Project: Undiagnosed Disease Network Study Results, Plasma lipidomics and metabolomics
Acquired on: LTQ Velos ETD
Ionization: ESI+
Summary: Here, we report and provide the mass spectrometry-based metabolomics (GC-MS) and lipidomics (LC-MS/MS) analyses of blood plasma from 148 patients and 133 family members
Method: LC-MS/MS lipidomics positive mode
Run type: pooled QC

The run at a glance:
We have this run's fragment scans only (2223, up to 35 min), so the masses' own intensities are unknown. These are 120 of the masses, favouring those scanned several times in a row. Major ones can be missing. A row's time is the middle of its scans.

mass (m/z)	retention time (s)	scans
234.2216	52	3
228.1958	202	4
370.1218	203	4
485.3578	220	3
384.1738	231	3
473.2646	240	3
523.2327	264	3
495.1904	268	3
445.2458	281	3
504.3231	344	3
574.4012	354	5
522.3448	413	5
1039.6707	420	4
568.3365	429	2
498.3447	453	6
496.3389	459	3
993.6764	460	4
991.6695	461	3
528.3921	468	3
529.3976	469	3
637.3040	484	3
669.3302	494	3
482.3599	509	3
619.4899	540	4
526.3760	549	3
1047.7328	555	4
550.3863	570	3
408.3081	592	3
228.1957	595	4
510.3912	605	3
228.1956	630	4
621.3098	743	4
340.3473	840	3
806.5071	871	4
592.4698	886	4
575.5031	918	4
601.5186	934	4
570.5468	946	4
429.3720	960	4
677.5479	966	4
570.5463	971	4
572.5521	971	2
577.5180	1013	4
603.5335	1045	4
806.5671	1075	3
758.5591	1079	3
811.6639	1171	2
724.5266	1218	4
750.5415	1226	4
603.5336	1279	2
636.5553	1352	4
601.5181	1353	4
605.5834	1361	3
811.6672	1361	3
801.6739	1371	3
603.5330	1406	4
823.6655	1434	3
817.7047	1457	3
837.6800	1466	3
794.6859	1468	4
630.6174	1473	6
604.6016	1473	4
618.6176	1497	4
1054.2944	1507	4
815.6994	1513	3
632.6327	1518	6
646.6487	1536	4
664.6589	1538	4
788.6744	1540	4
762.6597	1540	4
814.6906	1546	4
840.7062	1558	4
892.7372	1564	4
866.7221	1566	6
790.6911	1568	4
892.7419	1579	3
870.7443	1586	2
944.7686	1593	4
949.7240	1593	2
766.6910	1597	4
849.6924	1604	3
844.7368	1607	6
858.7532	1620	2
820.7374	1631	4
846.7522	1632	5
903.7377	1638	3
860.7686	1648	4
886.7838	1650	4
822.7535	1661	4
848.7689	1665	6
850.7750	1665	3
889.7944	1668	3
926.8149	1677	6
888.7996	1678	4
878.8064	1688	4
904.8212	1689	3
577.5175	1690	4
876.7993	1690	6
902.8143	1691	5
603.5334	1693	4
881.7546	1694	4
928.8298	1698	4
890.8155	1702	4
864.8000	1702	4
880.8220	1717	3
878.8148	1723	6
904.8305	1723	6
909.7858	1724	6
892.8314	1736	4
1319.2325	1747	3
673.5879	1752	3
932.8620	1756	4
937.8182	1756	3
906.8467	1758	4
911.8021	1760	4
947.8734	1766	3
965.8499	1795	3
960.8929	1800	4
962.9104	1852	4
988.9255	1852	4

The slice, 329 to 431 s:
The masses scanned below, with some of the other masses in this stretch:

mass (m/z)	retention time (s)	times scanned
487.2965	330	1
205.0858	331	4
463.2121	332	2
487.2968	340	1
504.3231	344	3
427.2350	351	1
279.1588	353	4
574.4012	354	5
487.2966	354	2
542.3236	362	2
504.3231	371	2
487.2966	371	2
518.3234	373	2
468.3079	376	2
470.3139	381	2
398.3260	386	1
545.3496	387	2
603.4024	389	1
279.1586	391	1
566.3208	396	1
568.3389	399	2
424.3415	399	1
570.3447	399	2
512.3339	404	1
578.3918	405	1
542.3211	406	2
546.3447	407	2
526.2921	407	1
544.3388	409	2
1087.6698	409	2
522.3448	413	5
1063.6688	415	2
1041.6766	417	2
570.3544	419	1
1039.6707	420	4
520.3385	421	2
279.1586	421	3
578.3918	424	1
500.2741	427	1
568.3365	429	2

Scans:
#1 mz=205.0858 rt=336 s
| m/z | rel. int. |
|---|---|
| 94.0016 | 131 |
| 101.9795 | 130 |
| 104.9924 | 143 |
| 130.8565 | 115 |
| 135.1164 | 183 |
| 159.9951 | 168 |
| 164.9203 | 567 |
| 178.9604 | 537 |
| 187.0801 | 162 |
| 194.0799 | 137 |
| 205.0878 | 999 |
Ion formula probably C12H13O3+. This scan alone may not settle the call.

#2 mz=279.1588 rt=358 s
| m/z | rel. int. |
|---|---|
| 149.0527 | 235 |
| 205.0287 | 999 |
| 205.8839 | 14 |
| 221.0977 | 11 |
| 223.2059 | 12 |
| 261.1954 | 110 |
Composition C16H23O4+; not identified further. This scan alone may not settle the call. Some main peaks are unassigned, so the spectrum may be mixed.

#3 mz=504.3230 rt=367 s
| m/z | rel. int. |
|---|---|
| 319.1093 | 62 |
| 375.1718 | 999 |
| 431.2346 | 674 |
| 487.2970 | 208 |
Ion formula probably C29H47NO4P+.
Peaks:
- 319.1093 C17H20O4P+
- 375.1718 C21H28O4P+
- 431.2346 C25H36O4P+ (C4H11N lost)
- 487.2970 C29H44O4P+ (NH3 lost)
Chance of each structure for C29H43O4P [M+NH4]+:
- CC(C)(C)c1cc2c(c(C(C)(C)C)c1)OP(=O)(O)Oc1c(cc(C(C)(C)C)cc1C(C)(C)C)C2 (0.47)
- none of these (0.53)

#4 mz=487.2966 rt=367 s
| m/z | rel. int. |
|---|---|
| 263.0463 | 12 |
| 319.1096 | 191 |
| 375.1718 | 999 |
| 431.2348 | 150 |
[M+H]+ of C29H43O4P; best candidate, uncertain: CC(C)(C)c1cc2c(c(C(C)(C)C)c1)OP(=O)(O)Oc1c(cc(C(C)(C)C)cc1C(C)(C)C)C2. Class: Organic phosphoric acids and derivatives.
Peaks:
- 319.1096 C17H20O4P+
- 375.1718 C21H28O4P+
- 431.2348 C25H36O4P+ (C4H8 lost)
Chance of each structure for C29H43O4P [M+H]+:
- CC(C)(C)c1cc2c(c(C(C)(C)C)c1)OP(=O)(O)Oc1c(cc(C(C)(C)C)cc1C(C)(C)C)C2 (0.54)
- CC(C)(C)c1ccc2c(C(C)(C)C)c1Cc1c(C(C)(C)C)ccc(c1C(C)(C)C)OP(=O)(O)O2 (0.04)
- COP1(=O)Oc2c(cc(C(C)(C)C)cc2C(C)(C)C)-c2cc(C(C)(C)C)cc(C(C)(C)C)c2O1 (0.04)
- CC(C)(C)c1cc2c(c(C(C)(C)C)c1)Cc1c(cc(C(C)(C)C)cc1C(C)(C)C)OP(=O)(O)O2 (0.04)
- none of these (0.34)

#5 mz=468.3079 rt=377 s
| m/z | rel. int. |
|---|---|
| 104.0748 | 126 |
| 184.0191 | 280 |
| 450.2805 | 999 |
Composition C22H47NO7P+; not identified further. This scan alone may not settle the call. Some main peaks are unassigned, so the spectrum may be mixed.

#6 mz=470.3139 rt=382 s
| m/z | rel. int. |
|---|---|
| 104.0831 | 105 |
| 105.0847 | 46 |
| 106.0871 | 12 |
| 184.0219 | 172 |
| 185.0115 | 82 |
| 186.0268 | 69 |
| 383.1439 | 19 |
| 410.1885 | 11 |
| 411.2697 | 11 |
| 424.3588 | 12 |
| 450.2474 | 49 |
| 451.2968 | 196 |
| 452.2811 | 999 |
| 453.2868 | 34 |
Ranked ion formulas (unconfirmed): C22H48NO7S+ 0.12.

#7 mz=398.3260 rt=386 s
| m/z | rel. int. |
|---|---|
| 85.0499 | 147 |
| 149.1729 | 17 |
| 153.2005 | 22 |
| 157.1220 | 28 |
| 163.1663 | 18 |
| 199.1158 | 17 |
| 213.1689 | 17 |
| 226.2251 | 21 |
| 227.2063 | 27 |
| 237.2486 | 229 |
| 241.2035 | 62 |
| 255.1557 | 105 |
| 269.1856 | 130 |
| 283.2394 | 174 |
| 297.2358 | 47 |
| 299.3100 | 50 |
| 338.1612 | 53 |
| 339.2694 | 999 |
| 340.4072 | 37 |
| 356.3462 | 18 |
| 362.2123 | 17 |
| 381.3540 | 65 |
Ion formula probably C23H44NO4+. This scan alone may not settle the call. Some main peaks are unassigned, so the spectrum may be mixed.

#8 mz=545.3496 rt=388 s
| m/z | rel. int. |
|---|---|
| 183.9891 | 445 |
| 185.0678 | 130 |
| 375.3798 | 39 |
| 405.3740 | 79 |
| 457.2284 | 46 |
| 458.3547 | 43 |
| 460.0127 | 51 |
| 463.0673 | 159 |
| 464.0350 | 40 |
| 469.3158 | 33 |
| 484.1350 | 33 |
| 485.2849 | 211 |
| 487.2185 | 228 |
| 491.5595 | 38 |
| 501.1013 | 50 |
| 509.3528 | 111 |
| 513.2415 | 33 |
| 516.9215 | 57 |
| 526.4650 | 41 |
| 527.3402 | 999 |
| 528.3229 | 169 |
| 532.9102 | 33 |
Precursor loses NH3 to 528.3229, H2O to 527.3402.

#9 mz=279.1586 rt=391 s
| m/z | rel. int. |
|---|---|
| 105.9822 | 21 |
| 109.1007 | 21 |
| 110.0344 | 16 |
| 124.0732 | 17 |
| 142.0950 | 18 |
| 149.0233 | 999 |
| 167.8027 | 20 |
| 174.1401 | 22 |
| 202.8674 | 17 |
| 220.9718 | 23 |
C16H23O4+; most likely C16H22O4 as [M+H]+. No structure assigned. Class: Benzene and substituted derivatives.
Peaks:
- 149.0233 C8H5O3+

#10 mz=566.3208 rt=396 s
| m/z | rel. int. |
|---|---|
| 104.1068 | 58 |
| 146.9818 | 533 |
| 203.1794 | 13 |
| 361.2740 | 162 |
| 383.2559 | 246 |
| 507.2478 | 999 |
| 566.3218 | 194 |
Likely the lipid LPC 20:4 (C28H50NO7P, [M+Na]+).
Peaks:
- 104.1068 C5H14NO+
- 146.9818 C2H5NaO4P+
- 361.2740 C23H37O3+
- 507.2478 C25H41NaO7P+ (C3H9N lost)
- 566.3218 precursor

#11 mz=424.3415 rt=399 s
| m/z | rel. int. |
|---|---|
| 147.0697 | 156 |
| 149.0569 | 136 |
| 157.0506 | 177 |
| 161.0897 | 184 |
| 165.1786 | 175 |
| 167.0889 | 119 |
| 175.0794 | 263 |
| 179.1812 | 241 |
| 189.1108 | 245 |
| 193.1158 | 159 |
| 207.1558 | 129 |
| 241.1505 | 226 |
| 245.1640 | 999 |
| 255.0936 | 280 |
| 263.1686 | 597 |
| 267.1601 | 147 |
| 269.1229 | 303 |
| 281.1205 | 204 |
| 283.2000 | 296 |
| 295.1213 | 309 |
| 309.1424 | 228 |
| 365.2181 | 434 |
Ion formula probably C25H46NO4+. This scan alone may not settle the call.

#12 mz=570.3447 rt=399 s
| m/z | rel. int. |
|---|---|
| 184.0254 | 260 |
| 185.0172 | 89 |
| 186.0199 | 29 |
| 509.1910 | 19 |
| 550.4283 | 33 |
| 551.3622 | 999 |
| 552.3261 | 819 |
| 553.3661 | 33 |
Ion formula probably C30H51NO7P+. What was isolated is the M+2 isotope of that ion.

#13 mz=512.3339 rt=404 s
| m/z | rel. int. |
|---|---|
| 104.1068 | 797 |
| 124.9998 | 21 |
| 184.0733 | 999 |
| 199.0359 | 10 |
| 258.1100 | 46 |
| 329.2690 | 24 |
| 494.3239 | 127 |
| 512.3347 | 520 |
Tentatively the lipid LPC 16:0;O (C24H50NO8P, [M+H]+).
Peaks:
- 104.1068 C5H14NO+
- 184.0733 C5H15NO4P+
- 258.1100 C8H21NO6P+
- 494.3239 C24H49NO7P+ (H2O lost)
- 512.3347 precursor

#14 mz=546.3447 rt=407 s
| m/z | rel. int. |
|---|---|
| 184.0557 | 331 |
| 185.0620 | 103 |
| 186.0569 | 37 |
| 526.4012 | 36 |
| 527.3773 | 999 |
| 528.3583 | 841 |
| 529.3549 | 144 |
Ion formula probably C28H51NO7P+. What was isolated is the M+2 isotope of that ion.

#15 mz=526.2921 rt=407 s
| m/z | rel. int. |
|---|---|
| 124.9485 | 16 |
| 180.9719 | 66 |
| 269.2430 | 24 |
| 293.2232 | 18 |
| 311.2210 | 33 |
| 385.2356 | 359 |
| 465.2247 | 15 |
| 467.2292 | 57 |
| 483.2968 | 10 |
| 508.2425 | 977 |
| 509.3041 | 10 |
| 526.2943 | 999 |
Ion formula probably C30H36N7O2+. This scan alone may not settle the call.

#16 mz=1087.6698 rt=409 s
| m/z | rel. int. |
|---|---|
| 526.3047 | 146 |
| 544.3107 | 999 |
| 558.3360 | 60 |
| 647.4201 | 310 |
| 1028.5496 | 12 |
Composition C56H101N2O14P2+; not identified further. This scan alone may not settle the call. Some main peaks are unassigned, so the spectrum may be mixed.

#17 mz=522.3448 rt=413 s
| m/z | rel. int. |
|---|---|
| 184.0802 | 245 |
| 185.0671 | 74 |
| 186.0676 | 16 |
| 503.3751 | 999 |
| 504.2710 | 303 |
Ion formula probably C26H51NO7P+. What was isolated is the M+2 isotope of that ion.

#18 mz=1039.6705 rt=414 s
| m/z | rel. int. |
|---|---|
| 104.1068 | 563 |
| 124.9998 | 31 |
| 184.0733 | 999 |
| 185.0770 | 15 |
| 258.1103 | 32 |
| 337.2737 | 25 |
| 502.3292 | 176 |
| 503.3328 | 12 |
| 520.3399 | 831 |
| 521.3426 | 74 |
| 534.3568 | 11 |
Ion formula probably C52H101N2O14P2+. Class: Glycerophospholipids.
Peaks:
- 104.1068 C5H14NO+
- 184.0733 C5H15NO4P+
- 502.3292 C26H49NO6P+

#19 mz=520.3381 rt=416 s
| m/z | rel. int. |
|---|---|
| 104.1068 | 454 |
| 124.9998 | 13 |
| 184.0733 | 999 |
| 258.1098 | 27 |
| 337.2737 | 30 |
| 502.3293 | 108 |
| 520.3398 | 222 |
[M+H]+ of LPC 18:2, C26H50NO7P (rule-based lipid annotation).
Peaks:
- 104.1068 C5H14NO+
- 184.0733 C5H15NO4P+
- 502.3293 C26H49NO6P+ (H2O lost)
- 520.3398 precursor

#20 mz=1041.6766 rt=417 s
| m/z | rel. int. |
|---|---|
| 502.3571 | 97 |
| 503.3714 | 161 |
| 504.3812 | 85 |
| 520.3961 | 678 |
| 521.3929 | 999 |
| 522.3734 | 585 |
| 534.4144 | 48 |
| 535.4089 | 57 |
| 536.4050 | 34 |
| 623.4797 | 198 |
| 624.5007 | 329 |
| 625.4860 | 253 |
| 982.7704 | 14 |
Ion formula probably C52H101N2O14P2+. What was isolated is the M+2 isotope of that ion.

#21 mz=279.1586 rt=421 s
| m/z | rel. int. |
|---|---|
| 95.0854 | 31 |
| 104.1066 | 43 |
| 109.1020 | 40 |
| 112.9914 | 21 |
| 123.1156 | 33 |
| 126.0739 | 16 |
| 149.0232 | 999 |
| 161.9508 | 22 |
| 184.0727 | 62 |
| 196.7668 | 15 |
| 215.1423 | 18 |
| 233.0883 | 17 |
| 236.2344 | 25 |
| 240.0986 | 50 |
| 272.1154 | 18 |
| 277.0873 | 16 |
C16H23O4+; most likely C16H22O4 as [M+H]+. No structure assigned. Class: Benzene and substituted derivatives. This scan alone may not settle the call.
Peaks:
- 149.0232 C8H5O3+
Chance of each structure for C16H22O4 [M+H]+:
- Diisobutyl phthalate, CC(C)COC(=O)c1ccccc1C(=O)OCC(C)C (0.27)
- Dibutyl phthalate, CCCCOC(=O)c1ccccc1C(=O)OCCCC (0.06)
- Octyl hydrogen phthalate, CCCCCCCCOC(=O)c1ccccc1C(=O)O (0.04)
- none of these (0.63)

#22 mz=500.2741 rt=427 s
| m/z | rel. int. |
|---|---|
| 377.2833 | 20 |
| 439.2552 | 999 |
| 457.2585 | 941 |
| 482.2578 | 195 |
Composition C23H44NNaO7P+; not identified further. This scan alone may not settle the call.

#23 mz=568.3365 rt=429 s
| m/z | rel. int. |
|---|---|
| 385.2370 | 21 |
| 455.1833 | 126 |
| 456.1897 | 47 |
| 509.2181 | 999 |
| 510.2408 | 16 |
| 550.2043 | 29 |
Composition C28H52NNaO7P+; not identified further. This scan alone may not settle the call. Some main peaks are unassigned, so the spectrum may be mixed.

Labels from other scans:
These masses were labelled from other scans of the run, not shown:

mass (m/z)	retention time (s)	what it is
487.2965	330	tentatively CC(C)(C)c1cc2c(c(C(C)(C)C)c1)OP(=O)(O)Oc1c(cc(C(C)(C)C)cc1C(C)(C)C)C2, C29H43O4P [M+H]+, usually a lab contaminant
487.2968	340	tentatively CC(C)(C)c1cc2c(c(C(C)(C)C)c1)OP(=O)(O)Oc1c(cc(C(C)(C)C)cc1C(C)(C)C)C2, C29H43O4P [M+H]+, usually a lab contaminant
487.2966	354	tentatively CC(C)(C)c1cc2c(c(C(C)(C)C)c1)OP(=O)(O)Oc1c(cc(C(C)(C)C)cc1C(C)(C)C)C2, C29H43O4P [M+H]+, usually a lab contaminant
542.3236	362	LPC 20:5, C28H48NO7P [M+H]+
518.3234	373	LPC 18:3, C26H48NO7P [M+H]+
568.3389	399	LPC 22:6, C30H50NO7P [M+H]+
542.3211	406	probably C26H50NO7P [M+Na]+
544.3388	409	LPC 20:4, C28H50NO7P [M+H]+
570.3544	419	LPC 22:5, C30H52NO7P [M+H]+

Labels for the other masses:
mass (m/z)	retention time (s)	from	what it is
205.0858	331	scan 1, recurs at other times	tentatively C12H13O3+ (perhaps background, or a peak's tail)
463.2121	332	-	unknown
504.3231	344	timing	probably [M+NH4]+ of the molecule that gives 487.2968 (C29H43O4P), usually a lab contaminant
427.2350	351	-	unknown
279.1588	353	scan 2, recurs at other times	probably C16H23O4+ (the spectrum may be mixed) (perhaps background, or a peak's tail)
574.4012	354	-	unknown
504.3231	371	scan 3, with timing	probably [M+NH4]+ of the molecule that gives 487.2966 (C29H43O4P), usually a lab contaminant
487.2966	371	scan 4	tentatively CC(C)(C)c1cc2c(c(C(C)(C)C)c1)OP(=O)(O)Oc1c(cc(C(C)(C)C)cc1C(C)(C)C)C2, C29H43O4P [M+H]+, usually a lab contaminant
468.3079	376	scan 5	probably C22H47NO7P+ (the spectrum may be mixed)
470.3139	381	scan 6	unknown
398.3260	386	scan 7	tentatively C23H44NO4+ (the spectrum may be mixed)
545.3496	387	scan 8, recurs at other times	unknown (perhaps background, or a peak's tail)
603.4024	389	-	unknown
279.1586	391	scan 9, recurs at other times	probably C16H22O4 [M+H]+ (perhaps background, or a peak's tail)
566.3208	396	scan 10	likely LPC 20:4, C28H50NO7P [M+Na]+
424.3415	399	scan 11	tentatively C25H46NO4+
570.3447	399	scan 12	perhaps an isotope peak of C30H51NO7P+
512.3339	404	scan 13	tentatively LPC 16:0;O, C24H50NO8P [M+H]+
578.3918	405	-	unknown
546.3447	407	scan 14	perhaps an isotope peak of C28H51NO7P+
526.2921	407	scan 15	tentatively C30H36N7O2+
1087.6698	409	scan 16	probably C56H101N2O14P2+ (the spectrum may be mixed)
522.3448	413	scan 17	perhaps an isotope peak of C26H51NO7P+
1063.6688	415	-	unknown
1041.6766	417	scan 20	perhaps an isotope peak of C52H101N2O14P2+
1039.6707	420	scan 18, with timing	probably [2M+H]+ of the molecule that gives 520.3385 (LPC 18:2)
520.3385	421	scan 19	LPC 18:2, C26H50NO7P [M+H]+
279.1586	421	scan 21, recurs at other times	probably C16H22O4 [M+H]+ (perhaps background, or a peak's tail)
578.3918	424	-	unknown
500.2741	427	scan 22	probably C23H44NNaO7P+
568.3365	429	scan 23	probably C28H52NNaO7P+ (the spectrum may be mixed)

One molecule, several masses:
- At 340 s, 2 masses probably come from one molecule, tentatively CC(C)(C)c1cc2c(c(C(C)(C)C)c1)OP(=O)(O)Oc1c(cc(C(C)(C)C)cc1C(C)(C)C)C2 (C29H43O4P), usually a lab contaminant: 487.2968 [M+H]+ and 504.3231 [M+NH4]+.
- At 371 s, 2 masses probably come from one molecule, tentatively CC(C)(C)c1cc2c(c(C(C)(C)C)c1)OP(=O)(O)Oc1c(cc(C(C)(C)C)cc1C(C)(C)C)C2 (C29H43O4P), usually a lab contaminant: 487.2966 [M+H]+ and 504.3231 [M+NH4]+.
- At 421 s, 2 masses probably come from one molecule, LPC 18:2 (C26H50NO7P): 520.3385 [M+H]+ and 1039.6707 [2M+H]+.